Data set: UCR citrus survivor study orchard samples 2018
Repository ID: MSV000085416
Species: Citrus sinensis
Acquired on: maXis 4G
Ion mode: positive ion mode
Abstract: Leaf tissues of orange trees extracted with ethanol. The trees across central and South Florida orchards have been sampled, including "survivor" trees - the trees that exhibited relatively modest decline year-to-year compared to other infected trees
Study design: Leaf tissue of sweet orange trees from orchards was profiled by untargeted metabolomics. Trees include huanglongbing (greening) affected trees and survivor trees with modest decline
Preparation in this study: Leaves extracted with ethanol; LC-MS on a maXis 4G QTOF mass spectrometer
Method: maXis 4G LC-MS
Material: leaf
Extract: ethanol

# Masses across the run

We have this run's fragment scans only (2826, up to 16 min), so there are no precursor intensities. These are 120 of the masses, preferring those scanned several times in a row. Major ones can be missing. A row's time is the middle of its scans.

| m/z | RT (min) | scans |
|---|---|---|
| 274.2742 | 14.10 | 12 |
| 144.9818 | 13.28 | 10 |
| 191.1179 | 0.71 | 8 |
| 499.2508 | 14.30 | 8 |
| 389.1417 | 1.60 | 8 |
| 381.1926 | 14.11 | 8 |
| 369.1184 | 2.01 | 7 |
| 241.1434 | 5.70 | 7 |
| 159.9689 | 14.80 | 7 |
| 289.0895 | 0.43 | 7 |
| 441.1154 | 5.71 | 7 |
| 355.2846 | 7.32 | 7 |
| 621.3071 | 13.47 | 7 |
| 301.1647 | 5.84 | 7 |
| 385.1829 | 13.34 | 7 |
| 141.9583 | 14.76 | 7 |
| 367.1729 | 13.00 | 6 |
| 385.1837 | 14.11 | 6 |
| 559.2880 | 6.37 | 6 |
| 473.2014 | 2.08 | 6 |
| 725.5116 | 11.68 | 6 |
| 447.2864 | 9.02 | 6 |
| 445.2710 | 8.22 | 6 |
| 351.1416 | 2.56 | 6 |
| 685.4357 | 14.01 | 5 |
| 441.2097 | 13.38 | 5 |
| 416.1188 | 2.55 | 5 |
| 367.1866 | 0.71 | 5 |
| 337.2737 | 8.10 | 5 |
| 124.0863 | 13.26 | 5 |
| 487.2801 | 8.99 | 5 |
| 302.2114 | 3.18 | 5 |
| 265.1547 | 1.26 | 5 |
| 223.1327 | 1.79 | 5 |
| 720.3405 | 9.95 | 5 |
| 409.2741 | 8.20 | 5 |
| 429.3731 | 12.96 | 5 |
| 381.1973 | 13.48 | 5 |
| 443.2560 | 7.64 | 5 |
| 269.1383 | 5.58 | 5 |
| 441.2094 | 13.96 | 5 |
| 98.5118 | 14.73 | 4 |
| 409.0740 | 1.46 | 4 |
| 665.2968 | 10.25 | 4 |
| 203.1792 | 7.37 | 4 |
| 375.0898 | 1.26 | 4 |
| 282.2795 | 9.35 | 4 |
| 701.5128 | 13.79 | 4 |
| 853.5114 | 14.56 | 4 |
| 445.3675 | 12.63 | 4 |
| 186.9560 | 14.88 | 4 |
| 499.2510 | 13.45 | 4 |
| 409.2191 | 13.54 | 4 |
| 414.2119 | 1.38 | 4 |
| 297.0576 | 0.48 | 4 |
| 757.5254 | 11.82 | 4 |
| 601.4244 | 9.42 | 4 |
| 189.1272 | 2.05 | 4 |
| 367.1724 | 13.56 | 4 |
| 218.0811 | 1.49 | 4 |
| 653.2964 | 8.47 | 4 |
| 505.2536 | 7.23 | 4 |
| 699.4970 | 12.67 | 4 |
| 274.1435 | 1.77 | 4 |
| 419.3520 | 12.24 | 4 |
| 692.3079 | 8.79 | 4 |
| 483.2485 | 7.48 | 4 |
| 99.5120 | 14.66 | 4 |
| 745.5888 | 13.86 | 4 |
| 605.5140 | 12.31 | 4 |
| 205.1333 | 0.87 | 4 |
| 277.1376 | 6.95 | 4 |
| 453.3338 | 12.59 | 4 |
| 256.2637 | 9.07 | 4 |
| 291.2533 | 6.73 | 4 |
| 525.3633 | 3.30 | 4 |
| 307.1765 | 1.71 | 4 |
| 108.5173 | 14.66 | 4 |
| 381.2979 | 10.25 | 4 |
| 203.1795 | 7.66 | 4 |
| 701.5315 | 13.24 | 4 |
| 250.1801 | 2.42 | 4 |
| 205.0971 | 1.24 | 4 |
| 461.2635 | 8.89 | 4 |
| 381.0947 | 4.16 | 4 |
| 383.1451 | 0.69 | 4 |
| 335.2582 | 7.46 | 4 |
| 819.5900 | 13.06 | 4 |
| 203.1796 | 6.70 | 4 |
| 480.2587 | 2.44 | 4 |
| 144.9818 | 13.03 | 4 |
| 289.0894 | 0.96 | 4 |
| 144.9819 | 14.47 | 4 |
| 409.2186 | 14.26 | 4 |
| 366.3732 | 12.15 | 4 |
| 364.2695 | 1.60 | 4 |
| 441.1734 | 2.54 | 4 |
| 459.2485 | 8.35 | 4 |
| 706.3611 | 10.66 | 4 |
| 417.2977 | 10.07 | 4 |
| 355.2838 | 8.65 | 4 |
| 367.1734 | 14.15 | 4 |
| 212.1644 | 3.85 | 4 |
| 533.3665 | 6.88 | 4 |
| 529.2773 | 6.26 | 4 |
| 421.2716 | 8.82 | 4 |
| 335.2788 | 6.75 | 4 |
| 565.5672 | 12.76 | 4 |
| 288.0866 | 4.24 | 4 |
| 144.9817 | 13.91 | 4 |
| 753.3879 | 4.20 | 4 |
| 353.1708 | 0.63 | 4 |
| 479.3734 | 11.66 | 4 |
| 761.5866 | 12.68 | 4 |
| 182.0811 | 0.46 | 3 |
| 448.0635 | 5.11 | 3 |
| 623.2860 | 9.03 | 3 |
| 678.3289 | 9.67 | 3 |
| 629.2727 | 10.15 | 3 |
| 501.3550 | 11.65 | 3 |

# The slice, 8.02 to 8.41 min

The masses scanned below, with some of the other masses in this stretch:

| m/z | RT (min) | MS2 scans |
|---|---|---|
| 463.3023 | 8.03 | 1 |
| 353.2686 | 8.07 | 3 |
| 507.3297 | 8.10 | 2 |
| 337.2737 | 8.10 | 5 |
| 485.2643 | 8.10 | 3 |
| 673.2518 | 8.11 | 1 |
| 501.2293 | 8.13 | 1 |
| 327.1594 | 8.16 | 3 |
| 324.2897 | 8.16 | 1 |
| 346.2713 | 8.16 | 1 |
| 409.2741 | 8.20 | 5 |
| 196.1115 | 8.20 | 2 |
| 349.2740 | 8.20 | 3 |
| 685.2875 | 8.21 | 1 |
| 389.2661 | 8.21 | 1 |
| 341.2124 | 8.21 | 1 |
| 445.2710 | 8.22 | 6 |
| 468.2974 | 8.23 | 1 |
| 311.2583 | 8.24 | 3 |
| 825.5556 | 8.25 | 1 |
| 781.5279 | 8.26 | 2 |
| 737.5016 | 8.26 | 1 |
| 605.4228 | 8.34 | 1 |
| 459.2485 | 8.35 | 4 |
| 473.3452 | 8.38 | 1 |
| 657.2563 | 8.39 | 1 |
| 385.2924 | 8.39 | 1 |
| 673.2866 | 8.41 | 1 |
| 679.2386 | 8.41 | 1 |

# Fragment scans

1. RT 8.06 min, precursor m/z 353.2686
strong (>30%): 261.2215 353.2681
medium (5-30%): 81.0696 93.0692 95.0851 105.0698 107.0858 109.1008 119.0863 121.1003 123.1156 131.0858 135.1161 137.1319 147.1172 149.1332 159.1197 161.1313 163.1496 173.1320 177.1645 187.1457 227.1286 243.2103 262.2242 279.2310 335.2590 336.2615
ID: Ion C21H37O4+, likely [M+H]+ of C21H36O4; structure open. Likely class: Fatty Acyls.
Assigned peaks:
m/z 353.2681 C21H37O4+ (precursor)
m/z 279.2310 C18H31O2+
m/z 261.2215 C18H29O+
m/z 243.2103 C18H27+
m/z 173.1320 C13H17+
m/z 161.1313 C12H17+
m/z 149.1332 C11H17+
m/z 147.1172 C11H15+
m/z 137.1319 C10H17+
m/z 135.1161 C10H15+
m/z 131.0858 C10H11+
m/z 123.1156 C9H15+
m/z 121.1003 C9H13+
m/z 119.0863 C9H11+
m/z 109.1008 C8H13+
m/z 107.0858 C8H11+
m/z 105.0698 C8H9+
m/z 95.0851 C7H11+
m/z 93.0692 C7H9+
m/z 81.0696 C6H9+

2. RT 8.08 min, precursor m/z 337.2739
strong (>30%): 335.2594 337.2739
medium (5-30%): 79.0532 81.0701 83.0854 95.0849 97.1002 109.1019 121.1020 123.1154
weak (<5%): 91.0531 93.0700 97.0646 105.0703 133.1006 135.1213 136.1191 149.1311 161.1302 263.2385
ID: The ion is C21H37O3+. This scan alone may not settle the call.

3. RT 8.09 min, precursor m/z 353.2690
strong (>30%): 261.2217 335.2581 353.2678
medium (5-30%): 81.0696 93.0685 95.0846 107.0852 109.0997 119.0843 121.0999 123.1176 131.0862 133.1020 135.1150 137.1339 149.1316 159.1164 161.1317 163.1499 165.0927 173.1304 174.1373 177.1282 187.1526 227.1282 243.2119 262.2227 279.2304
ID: Ion C21H37O4+, likely [M+H]+ of C21H36O4; structure open. Likely class: Fatty Acyls.
Assigned peaks:
m/z 353.2678 C21H37O4+ (precursor)
m/z 335.2581 C21H35O3+
m/z 279.2304 C18H31O2+
m/z 261.2217 C18H29O+
m/z 227.1282 C12H19O4+
m/z 161.1317 C12H17+
m/z 159.1164 C12H15+
m/z 149.1316 C11H17+
m/z 131.0862 C10H11+
m/z 123.1176 C9H15+
m/z 107.0852 C8H11+
m/z 95.0846 C7H11+
m/z 81.0696 C6H9+

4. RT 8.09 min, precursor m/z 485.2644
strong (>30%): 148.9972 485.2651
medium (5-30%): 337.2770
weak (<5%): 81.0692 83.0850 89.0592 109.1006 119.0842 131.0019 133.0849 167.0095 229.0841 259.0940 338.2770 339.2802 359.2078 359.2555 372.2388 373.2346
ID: Tentatively CCCCCC=CCC=CCCCCCCCC(=O)OCC(O)COP(=O)(O)OCC or a related isomer (C23H43O7P, [M+Na]+). Likely class: Glycerophospholipids.
Candidates for C23H43O7P [M+Na]+, with the chance of each:
0.23 CCCCCC=CCC=CCCCCCCCC(=O)OCC(O)COP(=O)(O)OCC
0.09 CCCCCC=CCC=CCCCCCCCC(=O)OCC(O)COP(=O)(OC)OC (in silico)
0.68 not listed
Assigned peaks:
m/z 485.2651 C23H43NaO7P+ (precursor)
m/z 359.2555 C21H36NaO3+
m/z 148.9972 C2H7NaO4P+
m/z 133.0849 C6H13O3+
m/z 109.1006 C8H13+
m/z 89.0592 C4H9O2+
m/z 83.0850 C6H11+
m/z 81.0692 C6H9+

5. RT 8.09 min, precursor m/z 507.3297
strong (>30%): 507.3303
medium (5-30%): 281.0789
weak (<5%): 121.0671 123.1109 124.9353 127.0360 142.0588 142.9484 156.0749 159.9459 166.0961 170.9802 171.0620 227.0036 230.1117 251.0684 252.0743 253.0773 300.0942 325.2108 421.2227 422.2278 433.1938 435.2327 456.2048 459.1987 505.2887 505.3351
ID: Best ion formula, uncertain: C27H48NaO7+. Another ion of the same compound would help confirm this.

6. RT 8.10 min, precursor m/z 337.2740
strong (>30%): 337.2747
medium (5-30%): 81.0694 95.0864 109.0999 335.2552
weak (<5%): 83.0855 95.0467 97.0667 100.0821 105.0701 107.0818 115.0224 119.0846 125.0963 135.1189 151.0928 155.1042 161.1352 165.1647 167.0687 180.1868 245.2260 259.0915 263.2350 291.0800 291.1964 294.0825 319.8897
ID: The ion is C21H37O3+.

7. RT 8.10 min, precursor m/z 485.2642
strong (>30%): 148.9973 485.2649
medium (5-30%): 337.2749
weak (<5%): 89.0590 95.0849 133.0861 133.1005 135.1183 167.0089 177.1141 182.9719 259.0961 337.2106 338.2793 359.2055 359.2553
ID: Tentatively CCCCCC=CCC=CCCCCCCCC(=O)OCC(O)COP(=O)(O)OCC or a related isomer (C23H43O7P, [M+Na]+). Likely class: Glycerophospholipids.
Candidates for C23H43O7P [M+Na]+, with the chance of each:
0.23 CCCCCC=CCC=CCCCCCCCC(=O)OCC(O)COP(=O)(O)OCC
0.09 CCCCCC=CCC=CCCCCCCCC(=O)OCC(O)COP(=O)(OC)OC (in silico)
0.68 not listed
Assigned peaks:
m/z 485.2649 C23H43NaO7P+ (precursor)
m/z 359.2553 C21H36NaO3+
m/z 148.9973 C2H7NaO4P+
m/z 133.1005 C10H13+
m/z 133.0861 C6H13O3+
m/z 95.0849 C7H11+
m/z 89.0590 C4H9O2+

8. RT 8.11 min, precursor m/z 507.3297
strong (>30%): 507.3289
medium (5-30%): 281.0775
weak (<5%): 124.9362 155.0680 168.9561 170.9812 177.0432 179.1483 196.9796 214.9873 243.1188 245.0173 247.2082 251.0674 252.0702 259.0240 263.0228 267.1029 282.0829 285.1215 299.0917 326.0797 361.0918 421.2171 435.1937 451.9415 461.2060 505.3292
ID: Best ion formula, uncertain: C27H48NaO7+. Another ion of the same compound would help confirm this.

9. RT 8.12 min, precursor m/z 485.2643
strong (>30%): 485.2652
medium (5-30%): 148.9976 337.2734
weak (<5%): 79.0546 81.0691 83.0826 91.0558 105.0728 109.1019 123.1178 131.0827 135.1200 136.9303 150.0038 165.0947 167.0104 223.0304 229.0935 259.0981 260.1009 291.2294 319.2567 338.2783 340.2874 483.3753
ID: Tentatively CCCCCC=CCC=CCCCCCCCC(=O)OCC(O)COP(=O)(O)OCC or a related isomer (C23H43O7P, [M+Na]+). Likely class: Glycerophospholipids.
Candidates for C23H43O7P [M+Na]+, with the chance of each:
0.34 CCCCCC=CCC=CCCCCCCCC(=O)OCC(O)COP(=O)(O)OCC
0.07 CCCCCC=CCC=CCCCCCCCC(=O)OCC(O)COP(=O)(OC)OC (in silico)
0.59 not listed
Assigned peaks:
m/z 485.2652 C23H43NaO7P+ (precursor)
m/z 337.2734 C21H37O3+
m/z 291.2294 C17H32NaO2+
m/z 148.9976 C2H7NaO4P+
m/z 109.1019 C8H13+
m/z 81.0691 C6H9+
m/z 79.0546 C6H7+

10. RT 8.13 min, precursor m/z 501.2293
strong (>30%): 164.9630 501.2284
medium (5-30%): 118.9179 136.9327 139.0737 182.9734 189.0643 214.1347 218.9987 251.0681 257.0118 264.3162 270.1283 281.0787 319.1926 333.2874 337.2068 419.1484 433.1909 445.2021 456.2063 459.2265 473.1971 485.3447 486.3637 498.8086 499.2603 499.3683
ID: Precursor loses C2H4 to 473.1971, CH3NO to 456.2063. No confident formula. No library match.

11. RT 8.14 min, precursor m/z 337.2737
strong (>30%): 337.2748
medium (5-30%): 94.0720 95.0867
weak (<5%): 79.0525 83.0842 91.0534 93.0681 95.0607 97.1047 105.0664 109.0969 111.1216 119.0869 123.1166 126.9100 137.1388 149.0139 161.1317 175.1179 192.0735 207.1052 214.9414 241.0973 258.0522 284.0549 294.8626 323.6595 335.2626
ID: Best ion formula, uncertain: C21H37O3+.

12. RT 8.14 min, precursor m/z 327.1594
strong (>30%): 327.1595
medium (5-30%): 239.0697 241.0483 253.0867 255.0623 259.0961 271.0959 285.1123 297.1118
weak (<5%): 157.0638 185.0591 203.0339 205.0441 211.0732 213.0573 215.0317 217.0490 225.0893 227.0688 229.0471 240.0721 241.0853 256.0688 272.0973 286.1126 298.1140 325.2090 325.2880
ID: Ion C20H23O4+, likely [M+H]+ of C20H22O4; structure open.
Candidates for C20H22O4 [M+H]+, with the chance of each:
0.29 Dentatin, C=CC(C)(C)c1c2c(c(OC)c3ccc(=O)oc13)C=CC(C)(C)O2
0.17 C=CC(C)(C)c1c(OC)c2c(c3ccc(=O)oc13)OC(C)(C)C=C2
0.54 not listed
Assigned peaks:
m/z 327.1595 C20H23O4+ (precursor)
m/z 297.1118 C18H17O4+
m/z 285.1123 C17H17O4+
m/z 271.0959 C16H15O4+
m/z 259.0961 C15H15O4+
m/z 241.0853 C15H13O3+
m/z 241.0483 C14H9O4+
m/z 239.0697 C15H11O3+
m/z 217.0490 C12H9O4+
m/z 203.0339 C11H7O4+
m/z 185.0591 C12H9O2+
m/z 157.0638 C11H9O+

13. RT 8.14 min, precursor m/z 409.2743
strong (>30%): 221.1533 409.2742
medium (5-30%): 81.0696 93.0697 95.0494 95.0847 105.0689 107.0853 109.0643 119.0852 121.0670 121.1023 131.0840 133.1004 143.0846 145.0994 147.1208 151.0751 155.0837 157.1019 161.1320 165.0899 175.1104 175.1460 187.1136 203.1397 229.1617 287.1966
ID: Ion C27H37O3+, likely [M+H]+ of C27H36O3; structure open.
Candidates for C27H36O3 [M+H]+, with the chance of each:
0.22 Apo-10'-violaxanthal, CC(C=CC=O)=CC=CC=C(C)C=CC=C(C)C=CC12OC1(C)CC(O)CC2(C)C
0.05 CC(C=CC=O)=CC=CC=C(C)C=CC=C(C)C1C=C2C(C)(C)CC(O)CC2(C)O1 (in silico)
0.03 CC(=O)CCCC(C)(C)C(=O)C=CC(C)=CC=CC(C)=CC=CC=C(C)C=CC=O
0.70 not listed
Assigned peaks:
m/z 409.2742 C27H37O3+ (precursor)
m/z 221.1533 C14H21O2+
m/z 165.0899 C10H13O2+
m/z 161.1320 C12H17+
m/z 157.1019 C12H13+
m/z 151.0751 C9H11O2+
m/z 143.0846 C11H11+
m/z 133.1004 C10H13+
m/z 119.0852 C9H11+
m/z 109.0643 C7H9O+
m/z 107.0853 C8H11+
m/z 105.0689 C8H9+
m/z 95.0847 C7H11+
m/z 95.0494 C6H7O+
m/z 93.0697 C7H9+
m/z 81.0696 C6H9+

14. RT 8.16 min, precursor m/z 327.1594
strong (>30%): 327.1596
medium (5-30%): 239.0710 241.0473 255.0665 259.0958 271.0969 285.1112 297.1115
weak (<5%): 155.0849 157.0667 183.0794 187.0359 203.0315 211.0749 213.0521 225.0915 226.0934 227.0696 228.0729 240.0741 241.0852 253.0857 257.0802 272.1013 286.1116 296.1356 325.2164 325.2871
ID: Ion C20H23O4+, likely [M+H]+ of C20H22O4; structure open.
Candidates for C20H22O4 [M+H]+, with the chance of each:
0.29 Dentatin, C=CC(C)(C)c1c2c(c(OC)c3ccc(=O)oc13)C=CC(C)(C)O2
0.17 C=CC(C)(C)c1c(OC)c2c(c3ccc(=O)oc13)OC(C)(C)C=C2
0.54 not listed
Assigned peaks:
m/z 327.1596 C20H23O4+ (precursor)
m/z 297.1115 C18H17O4+
m/z 285.1112 C17H17O4+
m/z 271.0969 C16H15O4+
m/z 259.0958 C15H15O4+
m/z 257.0802 C15H13O4+
m/z 253.0857 C16H13O3+
m/z 241.0852 C15H13O3+
m/z 227.0696 C14H11O3+
m/z 225.0915 C15H13O2+
m/z 211.0749 C14H11O2+
m/z 183.0794 C13H11O+
m/z 155.0849 C12H11+

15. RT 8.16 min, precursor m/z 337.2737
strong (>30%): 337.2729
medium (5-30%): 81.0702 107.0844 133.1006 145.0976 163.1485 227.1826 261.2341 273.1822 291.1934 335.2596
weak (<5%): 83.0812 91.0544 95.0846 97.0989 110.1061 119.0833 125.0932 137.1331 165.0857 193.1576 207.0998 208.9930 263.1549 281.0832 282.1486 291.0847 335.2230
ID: Best ion formula, uncertain: C21H37O3+.

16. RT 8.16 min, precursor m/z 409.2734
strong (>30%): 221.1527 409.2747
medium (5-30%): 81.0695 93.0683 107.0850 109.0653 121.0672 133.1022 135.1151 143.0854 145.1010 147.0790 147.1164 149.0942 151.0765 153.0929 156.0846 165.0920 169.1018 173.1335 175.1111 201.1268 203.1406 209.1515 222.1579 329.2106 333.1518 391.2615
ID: The ion is C27H37O3+.
Assigned peaks:
m/z 409.2747 C27H37O3+ (precursor)
m/z 391.2615 C27H35O2+
m/z 329.2106 C21H29O3+
m/z 221.1527 C14H21O2+
m/z 201.1268 C14H17O+
m/z 175.1111 C12H15O+
m/z 169.1018 C13H13+
m/z 147.1164 C11H15+
m/z 145.1010 C11H13+
m/z 143.0854 C11H11+
m/z 109.0653 C7H9O+
m/z 107.0850 C8H11+
m/z 81.0695 C6H9+

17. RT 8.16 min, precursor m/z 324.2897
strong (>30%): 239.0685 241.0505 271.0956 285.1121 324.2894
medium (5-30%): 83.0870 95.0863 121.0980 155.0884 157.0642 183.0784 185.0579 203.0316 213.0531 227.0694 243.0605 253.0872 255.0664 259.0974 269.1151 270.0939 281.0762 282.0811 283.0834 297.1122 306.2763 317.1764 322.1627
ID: The ion is C20H38NO2+. This scan alone may not settle the call. Much of the strong signal is not assigned to this ion.

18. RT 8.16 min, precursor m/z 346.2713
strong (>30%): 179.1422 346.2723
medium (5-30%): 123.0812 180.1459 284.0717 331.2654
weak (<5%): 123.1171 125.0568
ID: The ion is C20H37NNaO2+. Another ion of the same compound would help confirm this.
Assigned peaks:
m/z 346.2723 C20H37NNaO2+ (precursor)
m/z 179.1422 C12H19O+
m/z 125.0568 C5H10NaO2+
m/z 123.1171 C9H15+
m/z 123.0812 C8H11O+

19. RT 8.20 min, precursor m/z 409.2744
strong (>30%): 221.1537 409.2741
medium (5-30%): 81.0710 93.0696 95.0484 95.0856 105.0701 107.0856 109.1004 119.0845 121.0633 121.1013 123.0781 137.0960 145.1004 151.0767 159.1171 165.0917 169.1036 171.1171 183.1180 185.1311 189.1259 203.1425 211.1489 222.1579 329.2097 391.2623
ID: The ion is C27H37O3+.
Assigned peaks:
m/z 409.2741 C27H37O3+ (precursor)
m/z 391.2623 C27H35O2+
m/z 329.2097 C21H29O3+
m/z 221.1537 C14H21O2+
m/z 203.1425 C14H19O+
m/z 171.1171 C13H15+
m/z 165.0917 C10H13O2+
m/z 159.1171 C12H15+
m/z 145.1004 C11H13+
m/z 137.0960 C9H13O+
m/z 121.1013 C9H13+
m/z 119.0845 C9H11+
m/z 109.1004 C8H13+
m/z 107.0856 C8H11+
m/z 105.0701 C8H9+
m/z 95.0856 C7H11+
m/z 95.0484 C6H7O+
m/z 93.0696 C7H9+

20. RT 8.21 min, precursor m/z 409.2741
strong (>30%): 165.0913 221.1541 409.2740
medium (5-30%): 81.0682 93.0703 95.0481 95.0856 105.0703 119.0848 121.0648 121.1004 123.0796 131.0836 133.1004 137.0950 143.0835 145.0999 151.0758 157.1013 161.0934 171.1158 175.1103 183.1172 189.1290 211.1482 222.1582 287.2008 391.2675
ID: Ion C27H37O3+, likely [M+H]+ of C27H36O3; structure open.
Candidates for C27H36O3 [M+H]+, with the chance of each:
0.23 Apo-10'-violaxanthal, CC(C=CC=O)=CC=CC=C(C)C=CC=C(C)C=CC12OC1(C)CC(O)CC2(C)C
0.05 CC(C=CC=O)=CC=CC=C(C)C=CC=C(C)C1C=C2C(C)(C)CC(O)CC2(C)O1 (in silico)
0.03 CC(=O)CCCC(C)(C)C(=O)C=CC(C)=CC=CC(C)=CC=CC=C(C)C=CC=O
0.69 not listed
Assigned peaks:
m/z 409.2740 C27H37O3+ (precursor)
m/z 287.2008 C19H27O2+
m/z 221.1541 C14H21O2+
m/z 211.1482 C16H19+
m/z 183.1172 C14H15+
m/z 171.1158 C13H15+
m/z 165.0913 C10H13O2+
m/z 157.1013 C12H13+
m/z 151.0758 C9H11O2+
m/z 137.0950 C9H13O+
m/z 133.1004 C10H13+
m/z 123.0796 C8H11O+
m/z 121.1004 C9H13+
m/z 121.0648 C8H9O+
m/z 119.0848 C9H11+
m/z 105.0703 C8H9+
m/z 95.0856 C7H11+
m/z 95.0481 C6H7O+
m/z 93.0703 C7H9+

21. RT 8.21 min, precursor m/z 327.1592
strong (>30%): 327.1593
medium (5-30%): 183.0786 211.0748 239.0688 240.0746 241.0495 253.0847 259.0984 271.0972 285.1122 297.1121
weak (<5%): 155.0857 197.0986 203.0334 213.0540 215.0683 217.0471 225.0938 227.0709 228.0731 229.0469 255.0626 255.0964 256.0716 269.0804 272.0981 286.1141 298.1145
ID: Ion C20H23O4+, likely [M+H]+ of C20H22O4; structure open.

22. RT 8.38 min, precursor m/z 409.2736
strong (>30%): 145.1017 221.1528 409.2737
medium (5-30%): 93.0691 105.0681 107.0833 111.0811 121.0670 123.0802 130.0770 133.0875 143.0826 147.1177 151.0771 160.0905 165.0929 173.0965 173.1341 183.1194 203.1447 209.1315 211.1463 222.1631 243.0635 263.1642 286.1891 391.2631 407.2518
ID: The ion is C27H37O3+.
Candidates for C27H36O3 [M+H]+, with the chance of each:
0.07 CC1=C(C)C(=O)OC(CC2CCC3C4CC=C5CC=CC(=O)C5(C)C4CCC23C)C1
0.06 CC1=C(C)C(=O)OC(CC2CCC3C4C=CC5CC=CC(=O)C5(C)C4CCC23C)C1
0.87 not listed
Assigned peaks:
m/z 409.2737 C27H37O3+ (precursor)
m/z 391.2631 C27H35O2+
m/z 263.1642 C16H23O3+
m/z 221.1528 C14H21O2+
m/z 209.1315 C16H17+
m/z 173.0965 C12H13O+
m/z 145.1017 C11H13+
m/z 130.0770 C10H10+•
m/z 123.0802 C8H11O+
m/z 111.0811 C7H11O+
m/z 93.0691 C7H9+

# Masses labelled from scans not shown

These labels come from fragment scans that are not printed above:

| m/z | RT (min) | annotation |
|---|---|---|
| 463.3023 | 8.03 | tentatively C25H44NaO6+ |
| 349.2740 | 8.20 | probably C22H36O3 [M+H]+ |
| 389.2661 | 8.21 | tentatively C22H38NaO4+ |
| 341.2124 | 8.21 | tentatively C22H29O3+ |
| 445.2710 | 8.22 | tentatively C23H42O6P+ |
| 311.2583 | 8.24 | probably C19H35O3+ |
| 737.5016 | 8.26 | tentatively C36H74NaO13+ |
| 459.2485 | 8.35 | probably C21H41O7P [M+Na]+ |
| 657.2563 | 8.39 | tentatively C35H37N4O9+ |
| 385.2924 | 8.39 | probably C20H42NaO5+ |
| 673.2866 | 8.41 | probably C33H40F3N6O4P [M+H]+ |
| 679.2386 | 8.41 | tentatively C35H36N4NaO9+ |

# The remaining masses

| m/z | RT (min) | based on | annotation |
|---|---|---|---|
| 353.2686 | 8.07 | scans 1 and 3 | probably C21H36O4 [M+H]+ |
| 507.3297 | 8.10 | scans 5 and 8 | tentatively C27H48NaO7+ |
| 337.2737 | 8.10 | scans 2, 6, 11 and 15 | probably C21H37O3+ |
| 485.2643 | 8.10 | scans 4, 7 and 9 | tentatively CCCCCC=CCC=CCCCCCCCC(=O)OCC(O)COP(=O)(O)OCC or an isomer, C23H43O7P [M+Na]+ |
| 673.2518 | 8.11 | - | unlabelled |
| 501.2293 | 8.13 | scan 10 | unlabelled |
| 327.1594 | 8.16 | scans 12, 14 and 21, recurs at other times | probably C20H22O4 [M+H]+ (perhaps background, or a peak's tail) |
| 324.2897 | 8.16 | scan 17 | probably C20H38NO2+ (the spectrum may be mixed) |
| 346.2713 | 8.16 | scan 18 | probably C20H37NNaO2+ |
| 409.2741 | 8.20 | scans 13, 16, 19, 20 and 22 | probably C27H36O3 [M+H]+ |
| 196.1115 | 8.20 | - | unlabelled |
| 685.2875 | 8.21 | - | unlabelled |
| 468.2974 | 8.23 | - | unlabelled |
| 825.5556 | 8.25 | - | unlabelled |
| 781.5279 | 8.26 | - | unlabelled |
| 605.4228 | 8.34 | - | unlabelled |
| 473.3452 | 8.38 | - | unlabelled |